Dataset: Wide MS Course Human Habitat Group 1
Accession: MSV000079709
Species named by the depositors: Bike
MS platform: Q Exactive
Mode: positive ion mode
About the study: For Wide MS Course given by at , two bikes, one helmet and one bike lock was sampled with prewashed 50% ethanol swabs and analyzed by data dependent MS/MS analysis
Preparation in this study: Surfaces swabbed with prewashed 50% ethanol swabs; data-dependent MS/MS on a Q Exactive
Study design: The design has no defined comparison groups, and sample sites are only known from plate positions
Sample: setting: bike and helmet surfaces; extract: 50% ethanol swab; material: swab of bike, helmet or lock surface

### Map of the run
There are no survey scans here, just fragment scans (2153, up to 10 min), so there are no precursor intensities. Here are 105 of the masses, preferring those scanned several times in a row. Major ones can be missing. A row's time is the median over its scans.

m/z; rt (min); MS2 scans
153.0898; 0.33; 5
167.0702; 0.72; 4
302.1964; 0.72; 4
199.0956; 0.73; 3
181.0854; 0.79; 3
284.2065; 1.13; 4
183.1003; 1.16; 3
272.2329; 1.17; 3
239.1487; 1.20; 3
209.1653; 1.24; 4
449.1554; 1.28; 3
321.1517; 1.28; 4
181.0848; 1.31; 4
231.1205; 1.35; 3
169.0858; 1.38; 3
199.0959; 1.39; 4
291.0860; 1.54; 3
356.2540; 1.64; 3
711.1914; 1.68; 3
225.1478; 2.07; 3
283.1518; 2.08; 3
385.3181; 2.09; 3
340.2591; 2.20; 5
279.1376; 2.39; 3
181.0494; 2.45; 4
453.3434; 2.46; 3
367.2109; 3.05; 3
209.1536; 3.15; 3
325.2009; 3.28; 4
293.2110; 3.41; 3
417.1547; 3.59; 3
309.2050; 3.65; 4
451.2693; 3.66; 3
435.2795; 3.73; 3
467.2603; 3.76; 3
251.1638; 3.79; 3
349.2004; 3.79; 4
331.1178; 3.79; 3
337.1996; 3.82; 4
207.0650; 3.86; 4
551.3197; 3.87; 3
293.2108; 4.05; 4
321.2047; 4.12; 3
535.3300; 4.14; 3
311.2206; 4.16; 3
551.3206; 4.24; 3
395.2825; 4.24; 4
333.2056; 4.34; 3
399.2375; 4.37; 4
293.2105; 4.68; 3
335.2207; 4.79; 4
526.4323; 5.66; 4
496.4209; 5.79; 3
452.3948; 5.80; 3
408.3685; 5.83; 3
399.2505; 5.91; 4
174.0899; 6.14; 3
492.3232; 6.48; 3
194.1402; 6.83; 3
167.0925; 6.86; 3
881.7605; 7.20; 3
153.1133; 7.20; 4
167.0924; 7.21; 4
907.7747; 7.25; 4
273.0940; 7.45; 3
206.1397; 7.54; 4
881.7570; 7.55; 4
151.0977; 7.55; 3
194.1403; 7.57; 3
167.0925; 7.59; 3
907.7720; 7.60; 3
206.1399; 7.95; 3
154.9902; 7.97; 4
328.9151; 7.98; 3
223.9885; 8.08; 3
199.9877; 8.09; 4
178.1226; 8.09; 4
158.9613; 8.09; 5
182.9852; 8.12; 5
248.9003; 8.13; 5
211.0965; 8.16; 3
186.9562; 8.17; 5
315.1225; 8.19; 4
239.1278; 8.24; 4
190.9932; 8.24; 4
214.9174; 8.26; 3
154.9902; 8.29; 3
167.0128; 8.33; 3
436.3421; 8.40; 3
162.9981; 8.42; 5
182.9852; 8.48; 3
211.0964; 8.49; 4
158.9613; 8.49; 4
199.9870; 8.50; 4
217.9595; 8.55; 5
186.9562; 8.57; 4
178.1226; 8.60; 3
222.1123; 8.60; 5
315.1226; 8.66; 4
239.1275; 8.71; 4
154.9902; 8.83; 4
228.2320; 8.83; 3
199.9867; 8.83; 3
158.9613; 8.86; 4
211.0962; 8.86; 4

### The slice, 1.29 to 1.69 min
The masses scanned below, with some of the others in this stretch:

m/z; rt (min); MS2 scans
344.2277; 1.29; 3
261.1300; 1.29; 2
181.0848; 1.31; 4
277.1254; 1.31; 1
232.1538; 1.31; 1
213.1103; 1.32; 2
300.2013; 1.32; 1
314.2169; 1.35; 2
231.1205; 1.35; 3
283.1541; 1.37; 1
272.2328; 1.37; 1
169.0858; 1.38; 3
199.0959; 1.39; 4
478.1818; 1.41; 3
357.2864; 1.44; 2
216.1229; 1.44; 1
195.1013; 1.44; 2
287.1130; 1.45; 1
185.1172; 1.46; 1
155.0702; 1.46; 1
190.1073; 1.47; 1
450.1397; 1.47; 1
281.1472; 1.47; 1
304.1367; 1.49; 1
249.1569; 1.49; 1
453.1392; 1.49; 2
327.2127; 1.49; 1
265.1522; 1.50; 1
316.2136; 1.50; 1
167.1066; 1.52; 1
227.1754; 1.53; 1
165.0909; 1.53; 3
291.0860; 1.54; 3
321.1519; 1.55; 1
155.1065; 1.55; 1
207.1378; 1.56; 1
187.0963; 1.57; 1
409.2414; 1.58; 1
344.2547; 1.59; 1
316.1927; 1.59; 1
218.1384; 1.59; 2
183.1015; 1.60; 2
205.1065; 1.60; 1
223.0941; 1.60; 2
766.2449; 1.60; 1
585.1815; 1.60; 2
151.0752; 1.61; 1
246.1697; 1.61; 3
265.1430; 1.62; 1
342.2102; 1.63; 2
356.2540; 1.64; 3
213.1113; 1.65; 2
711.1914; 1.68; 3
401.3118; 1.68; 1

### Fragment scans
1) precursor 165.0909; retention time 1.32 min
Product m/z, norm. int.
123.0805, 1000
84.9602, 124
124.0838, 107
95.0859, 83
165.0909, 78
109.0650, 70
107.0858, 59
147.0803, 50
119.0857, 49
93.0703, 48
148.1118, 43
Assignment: Likely formula C10H12O2 ([M+H]+, ion C10H13O2+).
Assigned peaks:
- 165.0909 precursor
- 147.0803 C10H11O+
- 119.0857 C9H11+
- 109.0650 C7H9O+
- 107.0858 C8H11+
- 95.0859 C7H11+
- 93.0703 C7H9+

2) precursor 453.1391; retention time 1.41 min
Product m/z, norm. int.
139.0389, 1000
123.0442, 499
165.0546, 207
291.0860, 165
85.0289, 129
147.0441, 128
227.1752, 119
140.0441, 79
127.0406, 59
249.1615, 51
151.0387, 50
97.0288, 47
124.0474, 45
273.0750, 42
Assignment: Likely formula C21H24O11 ([M+H]+, ion C21H25O11+). Likely class: Flavonoids.
Assigned peaks:
- 291.0860 C15H15O6+
- 273.0750 C15H13O5+
- 165.0546 C9H9O3+
- 151.0387 C8H7O3+
- 147.0441 C9H7O2+
- 139.0389 C7H7O3+
- 123.0442 C7H7O2+
- 97.0288 C5H5O2+
- 85.0289 C4H5O2+
Structure candidates for C21H24O11 [M+H]+, most likely first:
- Catechin 7-O-glucopyranoside, OCC1OC(Oc2cc(O)c3c(c2)OC(c2ccc(O)c(O)c2)C(O)C3)C(O)C(O)C1O 0.50
- Catechin-5-O-glucoside, OCC1OC(Oc2cc(O)cc3c2CC(O)C(c2ccc(O)c(O)c2)O3)C(O)C(O)C1O 0.17
- Catechin 4'-O-glucopyranoside, OCC1OC(Oc2ccc(C3Oc4cc(O)cc(O)c4CC3O)cc2O)C(O)C(O)C1O 0.07
- Catechin 3'-glucoside, OCC1OC(Oc2cc(C3Oc4cc(O)cc(O)c4CC3O)ccc2O)C(O)C(O)C1O 0.05
- something else 0.21

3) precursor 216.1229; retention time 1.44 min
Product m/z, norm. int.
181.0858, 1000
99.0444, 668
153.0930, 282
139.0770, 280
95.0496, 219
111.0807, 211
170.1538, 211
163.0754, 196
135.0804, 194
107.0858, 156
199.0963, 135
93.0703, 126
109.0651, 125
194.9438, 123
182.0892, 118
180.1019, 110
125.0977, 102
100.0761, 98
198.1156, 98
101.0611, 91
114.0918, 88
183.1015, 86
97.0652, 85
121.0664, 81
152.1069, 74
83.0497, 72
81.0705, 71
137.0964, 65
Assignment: The ion is C10H18NO4+.
Assigned peaks:
- 199.0963 C10H15O4+
- 181.0858 C10H13O3+
- 180.1019 C10H14NO2+
- 163.0754 C10H11O2+
- 152.1069 C9H14NO+
- 137.0964 C9H13O+
- 111.0807 C7H11O+
- 109.0651 C7H9O+
- 107.0858 C8H11+
- 99.0444 C5H7O2+
- 97.0652 C6H9O+
- 95.0496 C6H7O+
- 93.0703 C7H9+
- 83.0497 C5H7O+
- 81.0705 C6H9+

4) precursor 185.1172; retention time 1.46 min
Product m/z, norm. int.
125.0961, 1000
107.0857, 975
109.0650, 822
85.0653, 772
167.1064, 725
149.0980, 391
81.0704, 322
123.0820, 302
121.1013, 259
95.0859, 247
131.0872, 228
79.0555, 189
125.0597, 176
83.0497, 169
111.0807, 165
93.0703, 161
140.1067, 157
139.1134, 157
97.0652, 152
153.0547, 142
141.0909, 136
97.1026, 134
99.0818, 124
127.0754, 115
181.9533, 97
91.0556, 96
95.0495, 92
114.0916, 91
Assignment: Likely formula C10H16O3 ([M+H]+, ion C10H17O3+).
Assigned peaks:
- 167.1064 C10H15O2+
- 141.0909 C8H13O2+
- 127.0754 C7H11O2+
- 125.0597 C7H9O2+
- 121.1013 C9H13+
- 111.0807 C7H11O+
- 109.0650 C7H9O+
- 107.0857 C8H11+
- 97.0652 C6H9O+
- 95.0859 C7H11+
- 95.0495 C6H7O+
- 93.0703 C7H9+
- 85.0653 C5H9O+
- 83.0497 C5H7O+
- 81.0704 C6H9+
Structure candidates for C10H16O3 [M+H]+, most likely first:
- 3-isopropenyl-6-oxoheptanoic acid, C=C(C)C(CCC(C)=O)CC(=O)O 0.14
- something else 0.86

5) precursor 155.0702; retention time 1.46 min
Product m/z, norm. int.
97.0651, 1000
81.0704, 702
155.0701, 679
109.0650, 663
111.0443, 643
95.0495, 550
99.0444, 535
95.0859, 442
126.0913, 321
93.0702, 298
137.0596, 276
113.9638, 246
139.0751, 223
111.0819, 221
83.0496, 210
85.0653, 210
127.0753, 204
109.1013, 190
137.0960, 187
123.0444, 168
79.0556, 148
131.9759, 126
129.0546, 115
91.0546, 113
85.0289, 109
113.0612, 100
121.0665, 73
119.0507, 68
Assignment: The ion is C8H11O3+.
Assigned peaks:
- 155.0701 precursor
- 137.0596 C8H9O2+
- 129.0546 C6H9O3+
- 127.0753 C7H11O2+
- 123.0444 C7H7O2+
- 111.0443 C6H7O2+
- 109.0650 C7H9O+
- 99.0444 C5H7O2+
- 97.0651 C6H9O+
- 95.0495 C6H7O+
- 93.0702 C7H9+
- 91.0546 C7H7+
- 85.0653 C5H9O+
- 85.0289 C4H5O2+
- 83.0496 C5H7O+
- 81.0704 C6H9+

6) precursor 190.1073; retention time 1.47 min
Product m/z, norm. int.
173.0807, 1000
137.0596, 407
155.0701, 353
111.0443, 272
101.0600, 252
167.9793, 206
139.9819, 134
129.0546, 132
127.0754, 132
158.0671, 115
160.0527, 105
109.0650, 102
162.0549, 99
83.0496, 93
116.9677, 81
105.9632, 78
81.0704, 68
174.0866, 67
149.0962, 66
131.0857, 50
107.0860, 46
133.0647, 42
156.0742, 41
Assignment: The ion is C8H16NO4+.
Assigned peaks:
- 173.0807 C8H13O4+
- 155.0701 C8H11O3+
- 137.0596 C8H9O2+
- 129.0546 C6H9O3+
- 127.0754 C7H11O2+
- 111.0443 C6H7O2+
- 109.0650 C7H9O+
- 101.0600 C5H9O2+
- 83.0496 C5H7O+
- 81.0704 C6H9+

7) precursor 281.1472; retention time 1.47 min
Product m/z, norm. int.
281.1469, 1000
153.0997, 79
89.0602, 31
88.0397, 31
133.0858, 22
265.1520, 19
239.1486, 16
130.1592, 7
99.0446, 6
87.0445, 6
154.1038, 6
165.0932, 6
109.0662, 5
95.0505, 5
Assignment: Fragments with one fitting formula: 133.0858 C6H13O3+, 130.1592 C8H20N+, 99.0446 C5H7O2+, 89.0602 C4H9O2+, 88.0397 C3H6NO2+, 87.0445 C4H7O2+. Possible markers: 133.0858 (polyethylene glycol unit), 89.0602 (polyethylene glycol unit). Candidate ion formulas, none certain: C12H22N2NaO4+ 0.10. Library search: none.

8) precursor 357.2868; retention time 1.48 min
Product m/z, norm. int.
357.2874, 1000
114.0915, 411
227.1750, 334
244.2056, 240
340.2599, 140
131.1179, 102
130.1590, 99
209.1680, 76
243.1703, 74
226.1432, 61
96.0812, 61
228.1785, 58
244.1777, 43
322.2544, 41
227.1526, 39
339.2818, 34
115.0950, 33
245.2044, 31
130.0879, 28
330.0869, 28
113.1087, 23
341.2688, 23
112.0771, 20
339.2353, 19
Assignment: Likely formula C18H36N4O3 ([M+H]+, ion C18H37N4O3+).
Assigned peaks:
- 357.2874 precursor
- 340.2599 C18H34N3O3+
- 244.2056 C17H26N+
- 243.1703 C12H23N2O3+
- 227.1750 C12H23N2O2+
- 226.1432 C12H20NO3+
- 131.1179 C6H15N2O+
- 130.1590 C8H20N+
- 114.0915 C6H12NO+
- 96.0812 C6H10N+
Structure candidates for C18H36N4O3 [M+H]+, most likely first:
- NCCCCCC(=O)NCCCCCC(=O)NCCCCCC(N)=O (in silico) 0.21
- something else 0.79

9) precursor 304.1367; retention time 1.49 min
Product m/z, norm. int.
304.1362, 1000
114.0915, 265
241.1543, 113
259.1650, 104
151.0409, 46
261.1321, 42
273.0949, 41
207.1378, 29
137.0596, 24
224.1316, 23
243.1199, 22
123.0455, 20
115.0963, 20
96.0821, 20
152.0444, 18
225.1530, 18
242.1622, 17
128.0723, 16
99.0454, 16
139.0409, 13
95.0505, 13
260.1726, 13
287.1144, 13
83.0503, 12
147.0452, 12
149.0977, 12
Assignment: Precursor loses CH5N to 273.0949, HNCO to 261.1321. Fragments with one fitting formula: 114.0915 C6H12NO+. No formula scored well. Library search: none.

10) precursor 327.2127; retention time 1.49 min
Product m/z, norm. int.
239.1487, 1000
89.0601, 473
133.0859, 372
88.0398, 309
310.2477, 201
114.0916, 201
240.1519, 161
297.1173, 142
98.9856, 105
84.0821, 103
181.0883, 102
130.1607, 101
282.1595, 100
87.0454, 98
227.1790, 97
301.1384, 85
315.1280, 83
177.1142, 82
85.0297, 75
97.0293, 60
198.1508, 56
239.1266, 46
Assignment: Fragments with one fitting formula: 133.0859 C6H13O3+, 114.0916 C6H12NO+, 89.0601 C4H9O2+, 88.0398 C3H6NO2+. Possible markers: 133.0859 (polyethylene glycol unit), 89.0601 (polyethylene glycol unit). No formula scored well. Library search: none.

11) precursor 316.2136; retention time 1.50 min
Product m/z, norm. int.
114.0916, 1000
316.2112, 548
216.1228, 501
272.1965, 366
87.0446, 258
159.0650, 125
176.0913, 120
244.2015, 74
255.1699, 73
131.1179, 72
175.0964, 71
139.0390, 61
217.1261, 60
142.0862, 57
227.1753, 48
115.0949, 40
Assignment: Tentative composition C16H30NO5+.
Assigned peaks:
- 316.2112 precursor
- 216.1228 C10H18NO4+
- 176.0913 C7H14NO4+
- 175.0964 C8H15O4+
- 159.0650 C7H11O4+
- 142.0862 C7H12NO2+
- 139.0390 C7H7O3+
- 114.0916 C6H12NO+
- 87.0446 C4H7O2+

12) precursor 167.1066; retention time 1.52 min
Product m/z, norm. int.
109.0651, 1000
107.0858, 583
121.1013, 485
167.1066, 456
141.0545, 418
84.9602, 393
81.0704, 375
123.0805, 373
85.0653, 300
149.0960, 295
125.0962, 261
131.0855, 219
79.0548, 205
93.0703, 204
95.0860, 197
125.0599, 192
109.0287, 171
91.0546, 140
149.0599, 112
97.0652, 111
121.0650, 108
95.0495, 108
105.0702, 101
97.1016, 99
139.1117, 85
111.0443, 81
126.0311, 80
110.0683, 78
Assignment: Appears at about the same time as scan 4, and the two masses fit one molecule, C10H16O3, as [M+H]+ there and [M+H-H2O]+ here. The ion is then C10H15O2+.
Assigned peaks:
- 167.1066 precursor
- 149.0960 C10H13O+
- 139.1117 C9H15O+
- 131.0855 C10H11+
- 125.0599 C7H9O2+
- 121.1013 C9H13+
- 121.0650 C8H9O+
- 111.0443 C6H7O2+
- 109.0651 C7H9O+
- 109.0287 C6H5O2+
- 107.0858 C8H11+
- 105.0702 C8H9+
- 97.1016 C7H13+
- 97.0652 C6H9O+
- 95.0860 C7H11+
- 95.0495 C6H7O+
- 93.0703 C7H9+
- 91.0546 C7H7+
- 85.0653 C5H9O+
- 81.0704 C6H9+
- 79.0548 C6H7+

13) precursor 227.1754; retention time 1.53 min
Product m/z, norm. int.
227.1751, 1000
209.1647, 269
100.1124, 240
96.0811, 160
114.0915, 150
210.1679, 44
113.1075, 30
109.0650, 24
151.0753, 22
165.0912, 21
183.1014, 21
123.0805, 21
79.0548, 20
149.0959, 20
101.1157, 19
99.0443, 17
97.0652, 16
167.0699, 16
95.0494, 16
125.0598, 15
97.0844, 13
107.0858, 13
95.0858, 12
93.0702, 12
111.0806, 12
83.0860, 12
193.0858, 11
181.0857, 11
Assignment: The ion is C12H23N2O2+.
Assigned peaks:
- 227.1751 precursor
- 209.1647 C12H21N2O+
- 149.0959 C10H13O+
- 125.0598 C7H9O2+
- 114.0915 C6H12NO+
- 113.1075 C6H13N2+
- 111.0806 C7H11O+
- 109.0650 C7H9O+
- 107.0858 C8H11+
- 100.1124 C6H14N+
- 99.0443 C5H7O2+
- 97.0652 C6H9O+
- 96.0811 C6H10N+
- 95.0858 C7H11+
- 95.0494 C6H7O+
- 93.0702 C7H9+
- 83.0860 C6H11+
- 79.0548 C6H7+

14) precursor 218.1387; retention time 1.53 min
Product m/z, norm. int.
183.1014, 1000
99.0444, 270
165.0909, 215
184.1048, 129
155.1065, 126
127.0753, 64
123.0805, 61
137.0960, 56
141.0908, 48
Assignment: Likely formula C10H16O4 ([M+NH4]+, ion C10H20NO4+).
Assigned peaks:
- 183.1014 C10H15O3+
- 165.0909 C10H13O2+
- 155.1065 C9H15O2+
- 141.0908 C8H13O2+
- 137.0960 C9H13O+
- 127.0753 C7H11O2+
- 99.0444 C5H7O2+
Structure candidates for C10H16O4 [M+NH4]+, most likely first:
- 6,9-dioxo-decanoic acid, CC(=O)CCC(=O)CCCCC(=O)O 0.18
- something else 0.82

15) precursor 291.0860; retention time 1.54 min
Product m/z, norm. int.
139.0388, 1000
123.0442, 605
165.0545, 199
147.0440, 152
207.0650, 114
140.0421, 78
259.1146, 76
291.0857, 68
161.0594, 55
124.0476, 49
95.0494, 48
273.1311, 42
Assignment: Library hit: epicatechin; C15H14O6; [M+H]+; Oc1cc(C2Oc3cc(O)cc(O)c3CC2O)ccc1O. Could also be 3`,4,4`,5,7-Pentahydroxyflavan (Oc1cc(O)c2c(c1)OC(c1ccc(O)c(O)c1)CC2O). Class: Phenylpropanoids and polyketides / Flavonoids.
Assigned peaks:
- 291.0857 precursor
- 207.0650 C11H11O4+
- 165.0545 C9H9O3+
- 161.0594 C10H9O2+
- 147.0440 C9H7O2+
- 139.0388 C7H7O3+
- 123.0442 C7H7O2+
- 95.0494 C6H7O+

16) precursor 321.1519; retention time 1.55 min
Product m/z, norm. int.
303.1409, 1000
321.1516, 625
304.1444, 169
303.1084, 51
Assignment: Precursor loses H2O to 303.1409. Candidate ion formulas, none certain: C18H25O3S+ 0.21. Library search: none.

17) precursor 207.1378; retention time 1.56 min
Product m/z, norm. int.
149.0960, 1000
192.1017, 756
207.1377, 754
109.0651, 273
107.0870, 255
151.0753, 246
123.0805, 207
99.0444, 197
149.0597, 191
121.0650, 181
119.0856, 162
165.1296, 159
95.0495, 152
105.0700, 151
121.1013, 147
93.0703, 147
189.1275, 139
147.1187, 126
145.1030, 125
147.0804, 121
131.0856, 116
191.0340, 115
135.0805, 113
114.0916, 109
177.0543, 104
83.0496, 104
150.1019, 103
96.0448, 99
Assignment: Likely formula C13H18O2 ([M+H]+, ion C13H19O2+).
Assigned peaks:
- 207.1377 precursor
- 189.1275 C13H17O+
- 151.0753 C9H11O2+
- 149.0960 C10H13O+
- 149.0597 C9H9O2+
- 147.0804 C10H11O+
- 131.0856 C10H11+
- 121.1013 C9H13+
- 121.0650 C8H9O+
- 119.0856 C9H11+
- 109.0651 C7H9O+
- 105.0700 C8H9+
- 99.0444 C5H7O2+
- 95.0495 C6H7O+
- 93.0703 C7H9+
- 83.0496 C5H7O+

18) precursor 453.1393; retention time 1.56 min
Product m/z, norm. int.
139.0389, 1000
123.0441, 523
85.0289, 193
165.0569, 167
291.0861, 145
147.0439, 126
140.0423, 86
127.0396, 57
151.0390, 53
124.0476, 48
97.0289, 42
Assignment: Tentatively Catechin 7-O-glucopyranoside, OCC1OC(Oc2cc(O)c3c(c2)OC(c2ccc(O)c(O)c2)C(O)C3)C(O)C(O)C1O or a related isomer (C21H24O11, [M+H]+). Likely class: Flavonoids.
Assigned peaks:
- 291.0861 C15H15O6+
- 151.0390 C8H7O3+
- 147.0439 C9H7O2+
- 139.0389 C7H7O3+
- 127.0396 C6H7O3+
- 123.0441 C7H7O2+
- 97.0289 C5H5O2+
- 85.0289 C4H5O2+

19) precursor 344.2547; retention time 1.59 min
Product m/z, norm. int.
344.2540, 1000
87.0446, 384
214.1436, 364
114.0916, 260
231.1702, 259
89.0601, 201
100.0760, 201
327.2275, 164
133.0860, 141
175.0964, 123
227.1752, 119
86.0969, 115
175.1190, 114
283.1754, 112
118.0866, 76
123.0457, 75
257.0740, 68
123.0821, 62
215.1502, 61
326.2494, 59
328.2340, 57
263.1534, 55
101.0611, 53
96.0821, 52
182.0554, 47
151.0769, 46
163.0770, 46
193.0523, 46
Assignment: Likely formula C17H33N3O4 ([M+H]+, ion C17H34N3O4+).
Assigned peaks:
- 344.2540 precursor
- 327.2275 C17H31N2O4+
- 231.1702 C11H23N2O3+
- 227.1752 C12H23N2O2+
- 214.1436 C11H20NO3+
- 175.0964 C8H15O4+
- 118.0866 C5H12NO2+
- 114.0916 C6H12NO+
- 100.0760 C5H10NO+
- 87.0446 C4H7O2+
- 86.0969 C5H12N+
Structure candidates for C17H33N3O4 [M+H]+, most likely first:
- NCCCCCC(=O)NCCCCCC(=O)NCCCCC(=O)O (in silico) 0.13
- CC(C)C(NC(=O)CCCCCNC(=O)CCCCCN)C(=O)O (in silico) 0.07
- something else 0.80

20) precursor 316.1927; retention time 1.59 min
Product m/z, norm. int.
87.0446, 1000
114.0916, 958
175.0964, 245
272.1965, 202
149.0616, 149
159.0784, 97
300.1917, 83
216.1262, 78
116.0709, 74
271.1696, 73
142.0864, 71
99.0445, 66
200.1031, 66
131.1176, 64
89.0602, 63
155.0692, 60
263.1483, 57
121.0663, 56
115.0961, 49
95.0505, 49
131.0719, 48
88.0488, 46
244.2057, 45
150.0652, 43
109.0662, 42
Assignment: Fragments with one fitting formula: 142.0864 C7H12NO2+, 116.0709 C5H10NO2+, 114.0916 C6H12NO+, 99.0445 C5H7O2+, 89.0602 C4H9O2+, 87.0446 C4H7O2+. Candidate ion formulas, none certain: C16H30NO3S+ 0.09. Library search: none.

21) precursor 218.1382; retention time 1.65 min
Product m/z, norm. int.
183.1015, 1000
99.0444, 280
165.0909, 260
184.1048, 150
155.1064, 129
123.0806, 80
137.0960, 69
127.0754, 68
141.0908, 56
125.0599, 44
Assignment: Likely formula C10H16O4 ([M+NH4]+, ion C10H20NO4+).
Assigned peaks:
- 183.1015 C10H15O3+
- 165.0909 C10H13O2+
- 155.1064 C9H15O2+
- 141.0908 C8H13O2+
- 137.0960 C9H13O+
- 127.0754 C7H11O2+
- 125.0599 C7H9O2+
- 99.0444 C5H7O2+
Structure candidates for C10H16O4 [M+NH4]+, most likely first:
- 6,9-dioxo-decanoic acid, CC(=O)CCC(=O)CCCCC(=O)O 0.18
- something else 0.82

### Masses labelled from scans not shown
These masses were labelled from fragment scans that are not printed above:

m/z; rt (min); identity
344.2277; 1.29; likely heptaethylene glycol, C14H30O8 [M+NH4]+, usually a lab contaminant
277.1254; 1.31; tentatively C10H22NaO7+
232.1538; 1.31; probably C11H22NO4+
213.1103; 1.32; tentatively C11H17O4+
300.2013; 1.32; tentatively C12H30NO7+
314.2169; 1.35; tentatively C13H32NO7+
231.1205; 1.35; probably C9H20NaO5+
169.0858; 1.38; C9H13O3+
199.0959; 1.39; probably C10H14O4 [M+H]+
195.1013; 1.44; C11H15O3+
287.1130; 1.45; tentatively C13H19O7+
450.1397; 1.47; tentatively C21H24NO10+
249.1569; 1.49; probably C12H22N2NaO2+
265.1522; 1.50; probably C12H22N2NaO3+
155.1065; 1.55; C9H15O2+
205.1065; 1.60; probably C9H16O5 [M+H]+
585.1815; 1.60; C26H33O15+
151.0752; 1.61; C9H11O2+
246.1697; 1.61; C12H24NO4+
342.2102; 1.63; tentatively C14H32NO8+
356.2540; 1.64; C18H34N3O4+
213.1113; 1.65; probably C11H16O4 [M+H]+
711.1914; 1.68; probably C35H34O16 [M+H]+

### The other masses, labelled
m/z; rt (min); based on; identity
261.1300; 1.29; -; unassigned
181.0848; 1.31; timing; probably [M+H-H2O]+ of the molecule that gives 199.0959 (C10H14O4)
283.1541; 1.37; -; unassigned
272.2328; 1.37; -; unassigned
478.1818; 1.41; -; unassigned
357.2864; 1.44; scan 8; probably C18H36N4O3 [M+H]+
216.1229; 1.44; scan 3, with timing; probably [M+NH4]+ of the molecule that gives 199.0959 (C10H14O4)
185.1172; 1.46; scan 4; probably C10H16O3 [M+H]+
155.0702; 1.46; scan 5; C8H11O3+
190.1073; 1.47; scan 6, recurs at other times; C8H16NO4+ (perhaps background, or a peak's tail)
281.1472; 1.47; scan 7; unassigned
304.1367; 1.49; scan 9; unassigned
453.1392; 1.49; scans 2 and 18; tentatively Catechin 7-O-glucopyranoside or an isomer, C21H24O11 [M+H]+
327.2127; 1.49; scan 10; unassigned
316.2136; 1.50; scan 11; tentatively C16H30NO5+
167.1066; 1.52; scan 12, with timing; probably [M+H-H2O]+ of the molecule that gives 185.1172 (C10H16O3)
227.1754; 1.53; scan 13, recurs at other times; C12H23N2O2+ (perhaps background, or a peak's tail)
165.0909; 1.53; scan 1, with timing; probably [M+H-2H2O]+ of the molecule that gives 218.1384 (C10H16O4)
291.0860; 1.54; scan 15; putatively epicatechin or an isomer, C15H14O6 [M+H]+
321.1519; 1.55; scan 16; unassigned
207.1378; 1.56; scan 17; probably C13H18O2 [M+H]+
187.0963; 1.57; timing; probably [M+H-H2O]+ of the molecule that gives 205.1065 (C9H16O5)
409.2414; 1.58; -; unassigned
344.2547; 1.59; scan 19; probably C17H33N3O4 [M+H]+
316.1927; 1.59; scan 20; unassigned
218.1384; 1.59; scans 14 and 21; probably C10H16O4 [M+NH4]+
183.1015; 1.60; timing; probably [M+H-H2O]+ of the molecule that gives 218.1384 (C10H16O4)
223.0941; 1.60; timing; probably [M+Na]+ of the molecule that gives 218.1384 (C10H16O4)
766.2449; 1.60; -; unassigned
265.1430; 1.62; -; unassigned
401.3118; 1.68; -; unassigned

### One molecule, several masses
- At 1.39 min, 3 masses probably come from one molecule, C10H14O4: 199.0959 [M+H]+, 216.1229 [M+NH4]+ and 181.0848 [M+H-H2O]+.
- At 1.46 min, 2 masses probably come from one molecule, C10H16O3: 185.1172 [M+H]+ and 167.1066 [M+H-H2O]+.
- At 1.59 min, 4 masses probably come from one molecule, C10H16O4: 218.1384 [M+NH4]+, 223.0941 [M+Na]+, 183.1015 [M+H-H2O]+ and 165.0909 [M+H-2H2O]+.
- At 1.60 min, 2 masses probably come from one molecule, C9H16O5: 205.1065 [M+H]+ and 187.0963 [M+H-H2O]+.